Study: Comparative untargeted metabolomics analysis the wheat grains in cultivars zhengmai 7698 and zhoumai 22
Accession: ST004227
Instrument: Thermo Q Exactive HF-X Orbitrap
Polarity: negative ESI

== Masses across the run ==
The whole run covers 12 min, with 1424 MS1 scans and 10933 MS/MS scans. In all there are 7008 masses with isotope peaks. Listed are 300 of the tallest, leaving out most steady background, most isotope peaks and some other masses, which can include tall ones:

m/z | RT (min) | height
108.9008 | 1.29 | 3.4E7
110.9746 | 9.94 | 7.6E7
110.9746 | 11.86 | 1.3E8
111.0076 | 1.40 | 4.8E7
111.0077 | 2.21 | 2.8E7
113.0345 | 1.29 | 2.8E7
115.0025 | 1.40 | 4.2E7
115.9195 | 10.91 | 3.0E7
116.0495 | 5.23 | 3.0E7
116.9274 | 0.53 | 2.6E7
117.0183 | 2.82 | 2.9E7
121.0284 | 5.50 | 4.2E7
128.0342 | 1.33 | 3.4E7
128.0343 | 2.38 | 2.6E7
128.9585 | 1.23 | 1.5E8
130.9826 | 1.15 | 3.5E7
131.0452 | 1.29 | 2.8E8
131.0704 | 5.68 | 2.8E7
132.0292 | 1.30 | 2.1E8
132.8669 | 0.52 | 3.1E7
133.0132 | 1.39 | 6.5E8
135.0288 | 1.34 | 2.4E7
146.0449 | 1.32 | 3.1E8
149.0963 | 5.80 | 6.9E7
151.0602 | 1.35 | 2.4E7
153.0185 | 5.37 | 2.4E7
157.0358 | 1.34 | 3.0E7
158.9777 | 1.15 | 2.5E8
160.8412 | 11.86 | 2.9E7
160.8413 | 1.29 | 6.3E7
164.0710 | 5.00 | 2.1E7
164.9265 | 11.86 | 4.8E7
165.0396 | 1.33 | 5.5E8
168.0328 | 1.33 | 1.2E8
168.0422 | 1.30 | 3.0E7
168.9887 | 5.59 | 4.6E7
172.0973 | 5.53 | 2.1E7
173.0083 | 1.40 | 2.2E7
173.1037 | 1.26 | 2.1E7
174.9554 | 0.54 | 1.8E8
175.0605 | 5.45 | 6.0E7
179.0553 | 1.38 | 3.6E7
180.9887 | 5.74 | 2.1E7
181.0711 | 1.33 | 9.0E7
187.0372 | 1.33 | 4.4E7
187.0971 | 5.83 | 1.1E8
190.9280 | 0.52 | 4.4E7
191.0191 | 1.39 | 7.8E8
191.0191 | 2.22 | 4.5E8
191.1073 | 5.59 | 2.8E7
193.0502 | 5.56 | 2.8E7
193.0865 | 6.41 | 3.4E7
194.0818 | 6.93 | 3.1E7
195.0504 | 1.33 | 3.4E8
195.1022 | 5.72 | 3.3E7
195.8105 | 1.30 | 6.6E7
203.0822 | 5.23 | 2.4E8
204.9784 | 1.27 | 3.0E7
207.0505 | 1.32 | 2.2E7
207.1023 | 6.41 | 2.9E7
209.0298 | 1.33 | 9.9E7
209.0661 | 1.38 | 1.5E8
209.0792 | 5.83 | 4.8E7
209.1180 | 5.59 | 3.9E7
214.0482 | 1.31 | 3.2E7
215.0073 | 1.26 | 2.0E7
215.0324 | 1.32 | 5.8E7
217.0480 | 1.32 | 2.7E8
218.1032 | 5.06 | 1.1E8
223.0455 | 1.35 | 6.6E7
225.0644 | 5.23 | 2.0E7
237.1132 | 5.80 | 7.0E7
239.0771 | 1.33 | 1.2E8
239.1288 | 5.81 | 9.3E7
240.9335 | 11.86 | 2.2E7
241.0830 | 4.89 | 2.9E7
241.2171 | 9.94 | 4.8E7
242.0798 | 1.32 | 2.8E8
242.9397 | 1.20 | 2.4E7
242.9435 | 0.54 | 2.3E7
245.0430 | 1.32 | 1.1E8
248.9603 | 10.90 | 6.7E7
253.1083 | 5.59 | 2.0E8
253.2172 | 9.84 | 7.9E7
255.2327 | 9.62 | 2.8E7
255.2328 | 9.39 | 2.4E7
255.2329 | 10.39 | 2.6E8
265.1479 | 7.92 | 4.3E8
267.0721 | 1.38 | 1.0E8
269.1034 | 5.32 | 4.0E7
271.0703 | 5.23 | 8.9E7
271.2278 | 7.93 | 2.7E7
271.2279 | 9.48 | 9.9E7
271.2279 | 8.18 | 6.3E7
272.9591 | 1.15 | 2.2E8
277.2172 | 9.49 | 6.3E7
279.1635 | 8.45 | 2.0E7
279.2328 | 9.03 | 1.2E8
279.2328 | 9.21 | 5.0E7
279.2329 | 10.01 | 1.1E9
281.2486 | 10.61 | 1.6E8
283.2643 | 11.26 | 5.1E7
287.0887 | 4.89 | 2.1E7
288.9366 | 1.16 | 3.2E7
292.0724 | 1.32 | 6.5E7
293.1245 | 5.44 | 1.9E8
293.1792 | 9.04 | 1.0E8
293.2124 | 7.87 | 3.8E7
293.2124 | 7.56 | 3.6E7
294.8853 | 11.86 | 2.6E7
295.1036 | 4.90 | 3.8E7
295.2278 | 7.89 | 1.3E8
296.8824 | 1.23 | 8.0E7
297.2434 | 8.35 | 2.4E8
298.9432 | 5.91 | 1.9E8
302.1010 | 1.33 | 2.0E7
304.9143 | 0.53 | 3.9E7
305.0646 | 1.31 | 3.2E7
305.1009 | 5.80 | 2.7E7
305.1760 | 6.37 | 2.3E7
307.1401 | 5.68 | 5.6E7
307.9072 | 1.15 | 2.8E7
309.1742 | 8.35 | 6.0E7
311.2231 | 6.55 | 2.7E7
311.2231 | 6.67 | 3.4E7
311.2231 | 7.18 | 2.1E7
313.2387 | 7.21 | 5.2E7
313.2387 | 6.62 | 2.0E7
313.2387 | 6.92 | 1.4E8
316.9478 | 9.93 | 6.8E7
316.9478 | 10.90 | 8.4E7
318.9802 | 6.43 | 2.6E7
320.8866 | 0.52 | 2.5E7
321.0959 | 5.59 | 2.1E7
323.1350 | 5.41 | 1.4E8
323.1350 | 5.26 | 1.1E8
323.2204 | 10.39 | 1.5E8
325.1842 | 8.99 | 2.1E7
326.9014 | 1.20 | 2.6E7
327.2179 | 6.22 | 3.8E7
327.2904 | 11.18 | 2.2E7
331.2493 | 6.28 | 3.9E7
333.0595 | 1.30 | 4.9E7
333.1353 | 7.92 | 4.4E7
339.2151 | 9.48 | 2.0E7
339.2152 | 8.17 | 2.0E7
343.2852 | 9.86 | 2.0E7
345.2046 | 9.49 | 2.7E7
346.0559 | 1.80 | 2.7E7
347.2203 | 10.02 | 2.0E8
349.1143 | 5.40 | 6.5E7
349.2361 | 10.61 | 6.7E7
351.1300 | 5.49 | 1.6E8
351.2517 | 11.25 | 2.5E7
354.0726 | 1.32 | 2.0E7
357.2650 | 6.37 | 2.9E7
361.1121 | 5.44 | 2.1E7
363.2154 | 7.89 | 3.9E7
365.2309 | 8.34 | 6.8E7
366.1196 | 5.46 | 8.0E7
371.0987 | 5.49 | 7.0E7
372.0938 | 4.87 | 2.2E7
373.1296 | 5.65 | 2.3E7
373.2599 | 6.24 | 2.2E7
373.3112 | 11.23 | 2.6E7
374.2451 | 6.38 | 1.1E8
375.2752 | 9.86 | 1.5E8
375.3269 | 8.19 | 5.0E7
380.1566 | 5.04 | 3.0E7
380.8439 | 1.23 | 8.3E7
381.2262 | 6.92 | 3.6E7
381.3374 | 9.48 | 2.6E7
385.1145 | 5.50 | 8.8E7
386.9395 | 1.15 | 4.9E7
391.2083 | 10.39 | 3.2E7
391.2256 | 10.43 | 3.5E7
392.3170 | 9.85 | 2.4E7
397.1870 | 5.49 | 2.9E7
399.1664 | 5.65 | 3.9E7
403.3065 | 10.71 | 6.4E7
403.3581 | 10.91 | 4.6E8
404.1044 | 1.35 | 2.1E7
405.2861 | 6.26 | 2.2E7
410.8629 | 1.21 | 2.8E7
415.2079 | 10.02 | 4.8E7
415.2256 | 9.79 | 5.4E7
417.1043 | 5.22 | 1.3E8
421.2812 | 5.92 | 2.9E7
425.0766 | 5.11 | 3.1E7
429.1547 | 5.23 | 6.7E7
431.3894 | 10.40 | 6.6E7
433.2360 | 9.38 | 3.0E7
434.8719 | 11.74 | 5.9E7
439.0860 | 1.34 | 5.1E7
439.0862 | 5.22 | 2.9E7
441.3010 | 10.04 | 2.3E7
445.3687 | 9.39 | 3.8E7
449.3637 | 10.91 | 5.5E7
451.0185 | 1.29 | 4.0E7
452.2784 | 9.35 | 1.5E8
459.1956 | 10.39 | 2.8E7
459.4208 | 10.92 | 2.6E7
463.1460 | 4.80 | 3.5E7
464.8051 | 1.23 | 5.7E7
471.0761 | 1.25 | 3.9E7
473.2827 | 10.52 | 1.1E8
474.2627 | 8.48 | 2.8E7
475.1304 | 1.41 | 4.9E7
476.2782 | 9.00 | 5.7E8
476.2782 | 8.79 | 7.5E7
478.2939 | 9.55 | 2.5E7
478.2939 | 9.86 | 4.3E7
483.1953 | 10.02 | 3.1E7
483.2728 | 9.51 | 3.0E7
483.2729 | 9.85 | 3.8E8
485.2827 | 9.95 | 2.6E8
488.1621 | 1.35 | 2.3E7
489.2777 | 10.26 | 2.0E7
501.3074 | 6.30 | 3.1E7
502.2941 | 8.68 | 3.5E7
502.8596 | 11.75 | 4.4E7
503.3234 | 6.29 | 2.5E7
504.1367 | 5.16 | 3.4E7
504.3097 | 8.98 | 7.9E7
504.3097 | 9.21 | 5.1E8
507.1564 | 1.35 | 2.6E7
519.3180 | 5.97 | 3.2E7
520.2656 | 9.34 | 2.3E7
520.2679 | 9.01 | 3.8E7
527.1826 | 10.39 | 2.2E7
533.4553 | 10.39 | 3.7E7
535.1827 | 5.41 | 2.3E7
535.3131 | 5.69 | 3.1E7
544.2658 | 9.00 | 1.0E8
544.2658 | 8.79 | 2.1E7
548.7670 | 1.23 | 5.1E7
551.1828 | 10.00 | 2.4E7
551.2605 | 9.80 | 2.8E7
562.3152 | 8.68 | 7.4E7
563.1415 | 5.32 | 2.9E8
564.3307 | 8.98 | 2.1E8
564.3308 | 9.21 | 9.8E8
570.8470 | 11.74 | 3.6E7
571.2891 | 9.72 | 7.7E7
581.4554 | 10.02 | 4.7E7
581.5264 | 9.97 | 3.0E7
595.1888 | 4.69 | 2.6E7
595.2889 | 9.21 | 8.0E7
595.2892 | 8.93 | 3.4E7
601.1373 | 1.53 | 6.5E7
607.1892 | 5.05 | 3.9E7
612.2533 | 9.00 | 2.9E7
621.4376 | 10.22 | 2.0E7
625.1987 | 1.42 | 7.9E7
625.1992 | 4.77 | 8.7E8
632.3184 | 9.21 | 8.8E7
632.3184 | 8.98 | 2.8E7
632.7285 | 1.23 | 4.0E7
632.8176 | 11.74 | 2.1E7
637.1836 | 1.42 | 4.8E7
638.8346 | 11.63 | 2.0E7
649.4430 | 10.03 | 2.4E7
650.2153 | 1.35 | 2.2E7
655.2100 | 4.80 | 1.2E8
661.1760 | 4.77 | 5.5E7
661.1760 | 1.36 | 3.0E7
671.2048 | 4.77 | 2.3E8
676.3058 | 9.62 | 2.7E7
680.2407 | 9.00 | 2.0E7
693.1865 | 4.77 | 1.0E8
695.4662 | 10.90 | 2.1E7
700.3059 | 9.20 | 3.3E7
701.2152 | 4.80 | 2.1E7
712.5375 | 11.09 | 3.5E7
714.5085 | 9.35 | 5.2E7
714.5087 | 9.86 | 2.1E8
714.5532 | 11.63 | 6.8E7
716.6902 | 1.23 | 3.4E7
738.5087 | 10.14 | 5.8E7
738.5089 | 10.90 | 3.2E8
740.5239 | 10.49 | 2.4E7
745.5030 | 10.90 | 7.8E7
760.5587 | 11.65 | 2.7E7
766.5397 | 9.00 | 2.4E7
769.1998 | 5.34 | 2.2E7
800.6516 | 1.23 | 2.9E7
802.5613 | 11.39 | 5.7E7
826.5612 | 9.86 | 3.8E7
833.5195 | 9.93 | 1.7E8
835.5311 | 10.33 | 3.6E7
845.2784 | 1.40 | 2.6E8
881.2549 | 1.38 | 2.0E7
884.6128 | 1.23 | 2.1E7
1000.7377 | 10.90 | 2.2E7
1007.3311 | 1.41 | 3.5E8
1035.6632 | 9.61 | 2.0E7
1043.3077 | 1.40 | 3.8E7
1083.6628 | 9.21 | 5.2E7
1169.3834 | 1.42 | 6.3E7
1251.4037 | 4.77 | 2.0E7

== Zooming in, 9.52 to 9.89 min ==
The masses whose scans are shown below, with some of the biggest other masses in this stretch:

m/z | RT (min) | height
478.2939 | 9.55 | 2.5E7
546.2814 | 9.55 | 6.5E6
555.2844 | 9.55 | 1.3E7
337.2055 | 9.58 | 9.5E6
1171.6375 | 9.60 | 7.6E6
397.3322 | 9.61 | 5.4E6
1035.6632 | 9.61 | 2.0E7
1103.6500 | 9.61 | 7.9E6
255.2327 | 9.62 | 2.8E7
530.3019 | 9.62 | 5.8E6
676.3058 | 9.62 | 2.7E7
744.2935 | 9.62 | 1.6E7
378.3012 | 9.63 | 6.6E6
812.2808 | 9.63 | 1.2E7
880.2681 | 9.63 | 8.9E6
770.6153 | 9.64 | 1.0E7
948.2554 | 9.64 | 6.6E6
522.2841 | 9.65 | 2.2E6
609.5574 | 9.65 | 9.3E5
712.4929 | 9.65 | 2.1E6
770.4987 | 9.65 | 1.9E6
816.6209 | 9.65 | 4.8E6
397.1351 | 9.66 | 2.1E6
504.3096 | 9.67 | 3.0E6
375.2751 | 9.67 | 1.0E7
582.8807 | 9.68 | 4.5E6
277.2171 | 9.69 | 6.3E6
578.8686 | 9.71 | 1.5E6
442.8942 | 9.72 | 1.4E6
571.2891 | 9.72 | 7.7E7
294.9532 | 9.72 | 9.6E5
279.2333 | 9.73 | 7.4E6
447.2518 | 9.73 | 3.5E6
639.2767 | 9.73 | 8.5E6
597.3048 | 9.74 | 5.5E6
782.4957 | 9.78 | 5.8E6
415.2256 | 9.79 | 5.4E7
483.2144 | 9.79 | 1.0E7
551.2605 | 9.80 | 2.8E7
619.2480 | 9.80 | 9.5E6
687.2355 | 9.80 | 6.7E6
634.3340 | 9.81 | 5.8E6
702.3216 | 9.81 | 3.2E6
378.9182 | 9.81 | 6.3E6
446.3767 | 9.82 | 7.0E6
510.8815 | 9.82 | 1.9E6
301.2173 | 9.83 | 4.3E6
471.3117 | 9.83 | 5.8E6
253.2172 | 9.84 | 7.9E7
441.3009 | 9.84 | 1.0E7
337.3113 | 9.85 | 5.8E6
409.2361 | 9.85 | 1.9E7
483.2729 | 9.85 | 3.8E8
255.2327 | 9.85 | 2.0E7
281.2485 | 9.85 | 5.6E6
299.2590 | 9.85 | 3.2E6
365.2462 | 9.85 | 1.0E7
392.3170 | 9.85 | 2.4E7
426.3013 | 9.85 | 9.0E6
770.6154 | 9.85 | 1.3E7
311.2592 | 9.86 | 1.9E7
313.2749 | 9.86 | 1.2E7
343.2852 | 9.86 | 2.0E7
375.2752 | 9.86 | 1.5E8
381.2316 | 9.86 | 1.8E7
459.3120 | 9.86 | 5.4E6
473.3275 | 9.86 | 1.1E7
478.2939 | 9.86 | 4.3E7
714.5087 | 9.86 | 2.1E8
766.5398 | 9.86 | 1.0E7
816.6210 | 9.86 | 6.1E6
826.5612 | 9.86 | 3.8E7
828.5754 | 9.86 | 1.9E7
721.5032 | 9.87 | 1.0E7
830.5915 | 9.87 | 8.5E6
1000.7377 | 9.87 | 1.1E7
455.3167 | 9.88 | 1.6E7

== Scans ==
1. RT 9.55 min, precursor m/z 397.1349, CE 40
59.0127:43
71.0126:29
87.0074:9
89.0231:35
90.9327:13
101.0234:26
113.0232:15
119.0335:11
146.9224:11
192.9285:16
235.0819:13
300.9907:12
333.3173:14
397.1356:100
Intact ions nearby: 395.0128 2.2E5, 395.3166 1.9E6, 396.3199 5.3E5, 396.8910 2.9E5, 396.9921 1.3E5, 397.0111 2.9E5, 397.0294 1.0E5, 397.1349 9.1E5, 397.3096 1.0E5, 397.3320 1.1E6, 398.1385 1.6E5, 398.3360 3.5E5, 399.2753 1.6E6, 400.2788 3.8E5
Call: Ion C15H25O12-, likely [M-H]- of C15H26O12; structure open. (p = 0.83) Class: Organooxygen compounds. The spectrum may be mixed.
Peaks: 59.0127 C2H3O2-; 71.0126 C3H3O2-; 87.0074 C3H3O3-; 89.0231 C3H5O3-; 101.0234 C4H5O3-; 113.0232 C5H5O3-; 119.0335 C4H7O4-; 235.0819 C9H15O7-; 397.1356 C15H25O12- (precursor)

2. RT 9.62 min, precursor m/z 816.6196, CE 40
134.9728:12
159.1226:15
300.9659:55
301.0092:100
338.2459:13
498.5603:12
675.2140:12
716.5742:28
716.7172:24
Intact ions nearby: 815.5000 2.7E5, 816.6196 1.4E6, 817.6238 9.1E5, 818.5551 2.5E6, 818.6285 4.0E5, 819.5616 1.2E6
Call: Tentative composition C45H86NO11-. This ion alone may not settle the call.

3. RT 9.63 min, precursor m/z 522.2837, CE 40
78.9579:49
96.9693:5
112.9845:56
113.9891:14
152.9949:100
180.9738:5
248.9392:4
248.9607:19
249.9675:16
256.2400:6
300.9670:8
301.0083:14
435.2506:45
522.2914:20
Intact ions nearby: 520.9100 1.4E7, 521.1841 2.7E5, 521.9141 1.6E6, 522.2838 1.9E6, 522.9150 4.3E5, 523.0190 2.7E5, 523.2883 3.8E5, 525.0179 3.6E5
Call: The ion is C24H45NO9P-. (p = 1.00). Class: Glycerophospholipids.
Peaks: 78.9579 O3P-; 96.9693 H2O4P-; 152.9949 C3H6O5P-; 435.2506 C21H40O7P-

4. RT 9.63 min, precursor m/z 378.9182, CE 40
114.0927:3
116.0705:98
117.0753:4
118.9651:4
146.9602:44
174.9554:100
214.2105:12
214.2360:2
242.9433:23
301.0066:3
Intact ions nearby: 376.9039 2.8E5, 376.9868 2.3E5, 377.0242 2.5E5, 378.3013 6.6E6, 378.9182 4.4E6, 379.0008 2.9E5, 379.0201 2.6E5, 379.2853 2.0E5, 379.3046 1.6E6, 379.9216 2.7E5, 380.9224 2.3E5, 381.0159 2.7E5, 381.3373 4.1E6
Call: Likely inorganic or metal-containing ion. This scan alone may not settle the call. (p = 0.78) The spectrum may be mixed.

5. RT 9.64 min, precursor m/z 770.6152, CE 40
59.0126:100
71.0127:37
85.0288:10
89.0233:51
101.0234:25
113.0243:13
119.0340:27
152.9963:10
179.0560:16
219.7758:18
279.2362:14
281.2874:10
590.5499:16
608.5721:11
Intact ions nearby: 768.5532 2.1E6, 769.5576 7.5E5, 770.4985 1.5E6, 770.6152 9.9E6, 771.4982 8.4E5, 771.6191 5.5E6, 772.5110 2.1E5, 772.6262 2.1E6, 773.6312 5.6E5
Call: Probably HexCer 38:1;O3, C44H85NO9, as [M-H]-. (p = 0.86).
Peaks: 59.0126 C2H3O2-; 71.0127 C3H3O2-; 85.0288 C4H5O2-; 89.0233 C3H5O3-; 101.0234 C4H5O3-; 113.0243 C5H5O3-; 119.0340 C4H7O4-; 179.0560 C6H11O6-; 590.5499 C38H72NO3-; 608.5721 C42H74NO-

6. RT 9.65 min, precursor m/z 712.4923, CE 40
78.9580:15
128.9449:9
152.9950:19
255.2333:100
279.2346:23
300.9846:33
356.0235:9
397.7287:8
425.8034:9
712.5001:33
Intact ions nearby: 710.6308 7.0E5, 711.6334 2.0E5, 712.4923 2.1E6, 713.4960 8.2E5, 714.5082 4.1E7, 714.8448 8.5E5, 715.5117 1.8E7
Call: Tentative composition C39H71NO8P-.

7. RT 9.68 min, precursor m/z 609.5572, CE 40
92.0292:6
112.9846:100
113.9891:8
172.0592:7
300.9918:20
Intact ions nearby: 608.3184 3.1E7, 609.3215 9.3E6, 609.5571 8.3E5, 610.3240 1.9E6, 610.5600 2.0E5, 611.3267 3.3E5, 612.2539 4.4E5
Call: Likely inorganic or metal-containing ion. This scan alone may not settle the call. (p = 0.78) The spectrum may be mixed.

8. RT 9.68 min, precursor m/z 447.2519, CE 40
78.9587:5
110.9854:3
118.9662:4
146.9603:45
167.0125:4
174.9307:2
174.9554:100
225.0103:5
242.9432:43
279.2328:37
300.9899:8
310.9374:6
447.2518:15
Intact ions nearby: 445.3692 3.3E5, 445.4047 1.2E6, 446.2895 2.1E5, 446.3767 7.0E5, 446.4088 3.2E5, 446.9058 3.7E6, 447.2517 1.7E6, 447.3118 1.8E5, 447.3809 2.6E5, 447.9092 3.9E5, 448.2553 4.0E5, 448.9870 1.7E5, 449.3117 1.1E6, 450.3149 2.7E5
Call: Ion C22H40O7P-, likely [M-H]- of C22H41O7P; structure open. Much of the strong signal is not assigned to this ion. The spectrum may be mixed.

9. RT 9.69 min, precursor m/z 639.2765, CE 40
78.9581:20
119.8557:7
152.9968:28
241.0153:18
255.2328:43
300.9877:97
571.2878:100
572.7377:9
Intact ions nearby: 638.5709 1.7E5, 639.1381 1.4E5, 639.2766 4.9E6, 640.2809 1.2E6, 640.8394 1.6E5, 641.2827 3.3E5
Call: The ion is C26H49NaO14P-. This ion alone may not settle the call.

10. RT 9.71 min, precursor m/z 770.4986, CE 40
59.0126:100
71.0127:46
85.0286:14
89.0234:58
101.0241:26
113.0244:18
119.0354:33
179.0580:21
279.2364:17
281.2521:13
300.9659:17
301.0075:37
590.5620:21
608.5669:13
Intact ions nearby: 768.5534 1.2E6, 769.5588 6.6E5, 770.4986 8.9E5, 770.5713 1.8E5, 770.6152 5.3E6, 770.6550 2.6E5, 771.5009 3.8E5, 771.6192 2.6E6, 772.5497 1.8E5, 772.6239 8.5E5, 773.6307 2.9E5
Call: Unknown. The spectrum may be mixed.

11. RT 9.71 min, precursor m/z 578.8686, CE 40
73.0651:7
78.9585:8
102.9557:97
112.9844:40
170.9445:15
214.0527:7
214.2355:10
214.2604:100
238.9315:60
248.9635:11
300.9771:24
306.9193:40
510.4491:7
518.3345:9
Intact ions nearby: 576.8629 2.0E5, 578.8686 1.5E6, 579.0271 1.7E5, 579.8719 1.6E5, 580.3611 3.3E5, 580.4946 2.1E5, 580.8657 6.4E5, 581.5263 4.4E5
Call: Likely inorganic or metal-containing ion. (p = 0.80)

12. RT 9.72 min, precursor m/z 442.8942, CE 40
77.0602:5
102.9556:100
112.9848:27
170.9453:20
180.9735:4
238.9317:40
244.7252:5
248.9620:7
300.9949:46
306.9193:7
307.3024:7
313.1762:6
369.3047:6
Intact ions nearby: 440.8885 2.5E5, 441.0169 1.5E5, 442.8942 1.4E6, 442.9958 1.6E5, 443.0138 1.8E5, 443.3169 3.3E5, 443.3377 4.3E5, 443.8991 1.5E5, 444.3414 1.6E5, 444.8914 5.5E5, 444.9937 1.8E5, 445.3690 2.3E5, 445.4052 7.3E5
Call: Likely inorganic or metal-containing ion. (p = 0.80)

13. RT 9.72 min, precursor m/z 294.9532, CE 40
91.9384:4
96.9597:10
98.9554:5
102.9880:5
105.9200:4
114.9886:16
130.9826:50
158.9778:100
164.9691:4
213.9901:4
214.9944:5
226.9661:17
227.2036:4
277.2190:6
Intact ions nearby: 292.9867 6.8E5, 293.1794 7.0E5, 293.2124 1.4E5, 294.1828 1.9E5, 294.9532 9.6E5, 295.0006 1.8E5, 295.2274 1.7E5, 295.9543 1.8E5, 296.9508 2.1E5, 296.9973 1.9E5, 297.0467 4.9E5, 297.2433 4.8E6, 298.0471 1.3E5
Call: Likely inorganic or metal-containing ion. (p = 0.80)

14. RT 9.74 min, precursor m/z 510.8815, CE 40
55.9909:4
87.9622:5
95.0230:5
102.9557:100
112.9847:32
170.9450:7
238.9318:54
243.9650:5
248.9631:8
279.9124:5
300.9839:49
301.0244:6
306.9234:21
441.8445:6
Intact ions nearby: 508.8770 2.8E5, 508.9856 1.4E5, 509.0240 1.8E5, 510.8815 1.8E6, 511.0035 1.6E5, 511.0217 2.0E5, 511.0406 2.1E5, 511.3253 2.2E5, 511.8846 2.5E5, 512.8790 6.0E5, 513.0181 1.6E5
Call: Likely inorganic or metal-containing ion. (p = 0.80)

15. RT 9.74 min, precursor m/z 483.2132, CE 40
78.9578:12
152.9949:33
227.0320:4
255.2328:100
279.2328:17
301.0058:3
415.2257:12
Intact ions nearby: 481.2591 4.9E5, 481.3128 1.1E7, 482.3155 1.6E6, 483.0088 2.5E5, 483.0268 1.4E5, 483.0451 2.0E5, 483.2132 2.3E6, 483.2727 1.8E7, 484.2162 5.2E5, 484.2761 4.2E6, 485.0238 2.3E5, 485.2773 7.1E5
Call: Tentative composition C22H37NaO8P-. This ion alone may not settle the call. The spectrum may be mixed.

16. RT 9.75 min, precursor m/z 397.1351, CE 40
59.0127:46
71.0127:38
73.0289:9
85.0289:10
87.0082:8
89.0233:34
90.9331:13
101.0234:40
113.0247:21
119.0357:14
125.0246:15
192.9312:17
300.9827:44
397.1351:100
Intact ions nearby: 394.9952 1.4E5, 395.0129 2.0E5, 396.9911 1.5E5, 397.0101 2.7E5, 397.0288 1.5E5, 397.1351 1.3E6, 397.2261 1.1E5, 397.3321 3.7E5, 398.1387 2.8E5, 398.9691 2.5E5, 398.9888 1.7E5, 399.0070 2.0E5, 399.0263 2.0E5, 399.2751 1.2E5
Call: Precursor loses C12H20O10 to 73.0289.

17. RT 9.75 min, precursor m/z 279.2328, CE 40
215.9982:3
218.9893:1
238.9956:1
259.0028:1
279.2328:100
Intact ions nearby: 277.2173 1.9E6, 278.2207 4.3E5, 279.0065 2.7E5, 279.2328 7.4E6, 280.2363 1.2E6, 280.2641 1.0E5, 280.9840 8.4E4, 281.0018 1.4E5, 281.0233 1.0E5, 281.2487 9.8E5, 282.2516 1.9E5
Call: Tentative composition C18H31O2-. May be an in-source fragment.

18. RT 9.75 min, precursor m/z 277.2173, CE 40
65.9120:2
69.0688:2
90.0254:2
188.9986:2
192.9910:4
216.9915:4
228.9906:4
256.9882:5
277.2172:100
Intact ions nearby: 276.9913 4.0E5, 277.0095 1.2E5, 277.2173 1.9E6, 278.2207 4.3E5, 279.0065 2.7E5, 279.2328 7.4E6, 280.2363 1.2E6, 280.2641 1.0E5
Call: Tentative composition C18H29O2-. This scan alone may not settle the call.

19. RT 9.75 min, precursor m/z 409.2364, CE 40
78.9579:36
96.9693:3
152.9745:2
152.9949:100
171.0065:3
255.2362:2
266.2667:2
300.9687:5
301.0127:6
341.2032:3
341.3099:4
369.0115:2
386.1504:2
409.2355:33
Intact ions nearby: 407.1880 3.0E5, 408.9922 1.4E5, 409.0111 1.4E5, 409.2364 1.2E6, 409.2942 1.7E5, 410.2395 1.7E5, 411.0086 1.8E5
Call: Tentative formulas, best first: C19H38O7P- 0.58. If right, neutral C19H39O7P, [M-H]-. Assuming C19H38O7P-: assigned product ions: 152.9949 C3H6O5P-, 78.9579 O3P-.

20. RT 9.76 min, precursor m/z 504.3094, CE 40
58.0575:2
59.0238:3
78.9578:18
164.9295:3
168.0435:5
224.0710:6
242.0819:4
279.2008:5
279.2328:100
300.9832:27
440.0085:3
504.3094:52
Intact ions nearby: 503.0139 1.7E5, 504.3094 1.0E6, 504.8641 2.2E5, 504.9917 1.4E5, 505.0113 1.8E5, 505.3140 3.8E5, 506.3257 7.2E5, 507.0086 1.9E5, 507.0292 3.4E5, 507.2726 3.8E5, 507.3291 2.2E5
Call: Ion C25H47NO7P-, likely [M-H]- of C25H48NO7P; structure open.

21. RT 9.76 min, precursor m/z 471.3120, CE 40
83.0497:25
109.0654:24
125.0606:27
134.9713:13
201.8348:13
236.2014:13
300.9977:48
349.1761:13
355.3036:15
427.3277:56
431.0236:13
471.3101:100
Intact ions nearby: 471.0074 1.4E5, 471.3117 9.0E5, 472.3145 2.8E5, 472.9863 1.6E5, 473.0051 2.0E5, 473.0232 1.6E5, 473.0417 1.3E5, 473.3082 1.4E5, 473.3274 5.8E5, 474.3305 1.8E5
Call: The ion is C29H43O5-. This scan alone may not settle the call.

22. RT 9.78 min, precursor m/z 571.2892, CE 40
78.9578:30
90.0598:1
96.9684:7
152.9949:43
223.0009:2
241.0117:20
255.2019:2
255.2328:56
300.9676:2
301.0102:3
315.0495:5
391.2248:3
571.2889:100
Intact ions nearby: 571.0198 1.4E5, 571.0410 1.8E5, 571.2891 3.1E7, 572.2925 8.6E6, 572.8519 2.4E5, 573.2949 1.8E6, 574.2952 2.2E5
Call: lysophosphatidylinositol; LPI 16:0; C25H49O12P; [M-H]-. The spectrum gives chain length, not branching or attachment site.
Peaks: 78.9578 O3P-; 96.9684 H2O4P-; 152.9949 C3H6O5P-; 301.0102 C11H10O8P-; 391.2248 C19H36O6P-; 571.2889 C25H48O12P- (precursor)

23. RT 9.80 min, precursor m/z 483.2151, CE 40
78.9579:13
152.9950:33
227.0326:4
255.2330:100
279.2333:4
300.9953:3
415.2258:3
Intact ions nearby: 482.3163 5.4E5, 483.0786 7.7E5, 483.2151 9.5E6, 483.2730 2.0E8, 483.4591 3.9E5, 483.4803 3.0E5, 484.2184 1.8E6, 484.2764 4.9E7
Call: Tentative composition C22H37NaO8P-. This ion alone may not settle the call. The spectrum may be mixed.

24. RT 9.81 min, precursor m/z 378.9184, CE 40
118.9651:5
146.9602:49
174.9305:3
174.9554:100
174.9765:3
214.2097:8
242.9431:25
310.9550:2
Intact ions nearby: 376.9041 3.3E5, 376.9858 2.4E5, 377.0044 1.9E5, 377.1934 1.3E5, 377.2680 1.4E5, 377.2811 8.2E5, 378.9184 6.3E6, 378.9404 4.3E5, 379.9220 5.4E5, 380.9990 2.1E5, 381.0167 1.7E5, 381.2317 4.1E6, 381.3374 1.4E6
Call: Likely inorganic or metal-containing ion. (p = 0.80)

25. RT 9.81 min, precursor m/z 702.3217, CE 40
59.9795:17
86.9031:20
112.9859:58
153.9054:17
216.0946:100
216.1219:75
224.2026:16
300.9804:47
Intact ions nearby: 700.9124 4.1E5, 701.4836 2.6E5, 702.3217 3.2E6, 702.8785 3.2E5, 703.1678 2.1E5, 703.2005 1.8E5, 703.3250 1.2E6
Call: Tentative formulas, best first: C42H47F3NO3S- 0.09.

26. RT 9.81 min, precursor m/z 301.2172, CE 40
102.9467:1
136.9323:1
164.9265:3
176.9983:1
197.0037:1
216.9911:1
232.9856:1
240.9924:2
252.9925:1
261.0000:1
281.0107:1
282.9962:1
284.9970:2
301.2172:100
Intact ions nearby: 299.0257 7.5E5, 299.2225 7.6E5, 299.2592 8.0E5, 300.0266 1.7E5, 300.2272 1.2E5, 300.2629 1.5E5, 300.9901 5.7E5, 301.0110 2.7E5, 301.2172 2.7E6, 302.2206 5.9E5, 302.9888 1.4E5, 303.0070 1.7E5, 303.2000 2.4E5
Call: Tentative composition C20H29O2-.

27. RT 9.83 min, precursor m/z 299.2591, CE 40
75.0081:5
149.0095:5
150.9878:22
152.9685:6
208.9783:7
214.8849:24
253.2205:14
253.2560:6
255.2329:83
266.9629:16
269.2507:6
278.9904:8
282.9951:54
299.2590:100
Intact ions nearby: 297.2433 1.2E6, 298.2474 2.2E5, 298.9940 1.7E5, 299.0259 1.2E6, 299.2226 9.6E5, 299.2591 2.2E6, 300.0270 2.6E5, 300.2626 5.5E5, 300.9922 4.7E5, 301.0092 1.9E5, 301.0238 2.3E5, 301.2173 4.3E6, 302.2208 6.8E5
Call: Tentative composition C18H35O3-. The spectrum may be mixed.

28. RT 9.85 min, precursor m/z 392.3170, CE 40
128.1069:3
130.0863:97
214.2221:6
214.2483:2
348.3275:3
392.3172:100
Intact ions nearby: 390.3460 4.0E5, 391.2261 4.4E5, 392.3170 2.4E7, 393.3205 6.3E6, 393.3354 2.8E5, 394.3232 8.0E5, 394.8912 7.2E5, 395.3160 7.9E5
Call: Tentative formulas, best first: C24H42NO3- 0.88. If right, neutral C24H43NO3, [M-H]-.

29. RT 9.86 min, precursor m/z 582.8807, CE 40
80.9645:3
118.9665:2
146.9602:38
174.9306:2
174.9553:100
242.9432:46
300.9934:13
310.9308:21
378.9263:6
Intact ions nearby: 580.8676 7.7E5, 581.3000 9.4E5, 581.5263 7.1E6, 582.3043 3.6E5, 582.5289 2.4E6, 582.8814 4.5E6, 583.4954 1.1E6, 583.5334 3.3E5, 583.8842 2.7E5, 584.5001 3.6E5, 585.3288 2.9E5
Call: Likely inorganic or metal-containing ion. (p = 0.80)

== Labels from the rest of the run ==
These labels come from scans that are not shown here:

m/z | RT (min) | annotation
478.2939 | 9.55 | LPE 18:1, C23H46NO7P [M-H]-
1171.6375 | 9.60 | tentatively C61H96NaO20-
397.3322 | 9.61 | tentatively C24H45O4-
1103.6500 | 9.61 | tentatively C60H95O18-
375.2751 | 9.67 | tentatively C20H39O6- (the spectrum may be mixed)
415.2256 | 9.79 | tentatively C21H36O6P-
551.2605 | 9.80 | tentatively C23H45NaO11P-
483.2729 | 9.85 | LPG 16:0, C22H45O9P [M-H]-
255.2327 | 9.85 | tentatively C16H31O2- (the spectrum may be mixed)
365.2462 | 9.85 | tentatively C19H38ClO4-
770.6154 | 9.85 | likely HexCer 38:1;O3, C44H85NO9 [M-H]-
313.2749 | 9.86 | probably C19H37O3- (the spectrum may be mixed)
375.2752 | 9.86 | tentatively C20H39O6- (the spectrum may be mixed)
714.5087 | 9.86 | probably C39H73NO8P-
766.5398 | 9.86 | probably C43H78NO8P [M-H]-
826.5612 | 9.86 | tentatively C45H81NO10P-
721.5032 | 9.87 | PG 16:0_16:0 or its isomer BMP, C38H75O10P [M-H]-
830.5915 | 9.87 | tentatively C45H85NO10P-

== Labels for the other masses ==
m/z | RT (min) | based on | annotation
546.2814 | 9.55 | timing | probably [M-H+HCOONa]- of the molecule that gives 478.2939 (LPE 18:1)
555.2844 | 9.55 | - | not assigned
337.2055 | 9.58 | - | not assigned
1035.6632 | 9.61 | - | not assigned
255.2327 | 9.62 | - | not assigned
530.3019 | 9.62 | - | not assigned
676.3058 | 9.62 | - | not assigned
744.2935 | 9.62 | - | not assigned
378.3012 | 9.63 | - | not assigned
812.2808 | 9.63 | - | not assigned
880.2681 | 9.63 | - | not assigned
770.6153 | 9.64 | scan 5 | likely HexCer 38:1;O3, C44H85NO9 [M-H]-
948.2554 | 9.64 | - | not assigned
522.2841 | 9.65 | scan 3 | C24H45NO9P-
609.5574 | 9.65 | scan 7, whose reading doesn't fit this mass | not assigned
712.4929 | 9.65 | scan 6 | tentatively C39H71NO8P-
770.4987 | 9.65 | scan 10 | not assigned
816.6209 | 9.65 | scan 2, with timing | probably [M+HCOO]- of the molecule that gives 770.6153 (likely HexCer 38:1;O3)
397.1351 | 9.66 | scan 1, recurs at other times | probably C15H26O12 [M-H]- (the spectrum may be mixed) (perhaps background, or a peak's tail)
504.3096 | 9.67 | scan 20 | probably C25H48NO7P [M-H]-
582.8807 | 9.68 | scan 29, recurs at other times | probably an inorganic or metal-containing ion (perhaps background, or a peak's tail)
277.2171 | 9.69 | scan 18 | tentatively C18H29O2-
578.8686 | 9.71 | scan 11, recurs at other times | probably an inorganic or metal-containing ion (perhaps background, or a peak's tail)
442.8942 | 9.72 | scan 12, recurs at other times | probably an inorganic or metal-containing ion (perhaps background, or a peak's tail)
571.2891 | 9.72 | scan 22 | LPI 16:0, C25H49O12P [M-H]-
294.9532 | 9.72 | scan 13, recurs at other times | probably an inorganic or metal-containing ion (perhaps background, or a peak's tail)
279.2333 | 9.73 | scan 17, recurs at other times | tentatively C18H31O2- (perhaps background, or a peak's tail)
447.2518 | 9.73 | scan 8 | probably C22H41O7P [M-H]- (the spectrum may be mixed)
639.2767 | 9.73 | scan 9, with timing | probably [M-H+HCOONa]- of the molecule that gives 571.2891 (LPI 16:0)
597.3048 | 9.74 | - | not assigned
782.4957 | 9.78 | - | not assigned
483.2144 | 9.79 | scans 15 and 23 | tentatively C22H37NaO8P- (the spectrum may be mixed)
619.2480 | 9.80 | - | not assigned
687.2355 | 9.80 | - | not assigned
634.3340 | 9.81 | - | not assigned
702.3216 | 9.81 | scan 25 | not assigned
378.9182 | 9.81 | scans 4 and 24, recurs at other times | probably an inorganic or metal-containing ion (perhaps background, or a peak's tail)
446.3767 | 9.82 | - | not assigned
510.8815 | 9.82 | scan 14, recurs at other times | probably an inorganic or metal-containing ion (perhaps background, or a peak's tail)
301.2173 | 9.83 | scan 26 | tentatively C20H29O2-
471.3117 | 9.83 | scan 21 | probably C29H43O5-
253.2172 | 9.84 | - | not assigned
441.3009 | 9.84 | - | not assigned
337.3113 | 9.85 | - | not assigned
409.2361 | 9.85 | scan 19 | not assigned
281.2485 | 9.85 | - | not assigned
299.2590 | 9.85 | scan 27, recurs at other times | tentatively C18H35O3- (the spectrum may be mixed) (perhaps background, or a peak's tail)
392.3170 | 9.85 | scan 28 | not assigned
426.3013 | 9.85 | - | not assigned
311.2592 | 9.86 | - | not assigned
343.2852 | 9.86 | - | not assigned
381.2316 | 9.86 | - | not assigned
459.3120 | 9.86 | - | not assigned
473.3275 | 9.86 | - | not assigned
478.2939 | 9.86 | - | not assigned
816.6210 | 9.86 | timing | probably [M+HCOO]- of the molecule that gives 770.6154 (likely HexCer 38:1;O3)
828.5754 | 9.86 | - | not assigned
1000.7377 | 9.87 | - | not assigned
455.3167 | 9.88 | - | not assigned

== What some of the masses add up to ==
- At 9.55 min, 2 masses probably come from one molecule, LPE 18:1 (C23H46NO7P): 478.2939 [M-H]- and 546.2814 [M-H+HCOONa]-.
- At 9.64 min, 2 masses probably come from one molecule, likely HexCer 38:1;O3 (C44H85NO9): 770.6153 [M-H]- and 816.6209 [M+HCOO]-.
- At 9.72 min, 2 masses probably come from one molecule, LPI 16:0 (C25H49O12P): 571.2891 [M-H]- and 639.2767 [M-H+HCOONa]-.
- At 9.85 min, 2 masses probably come from one molecule, likely HexCer 38:1;O3 (C44H85NO9): 770.6154 [M-H]- and 816.6210 [M+HCOO]-.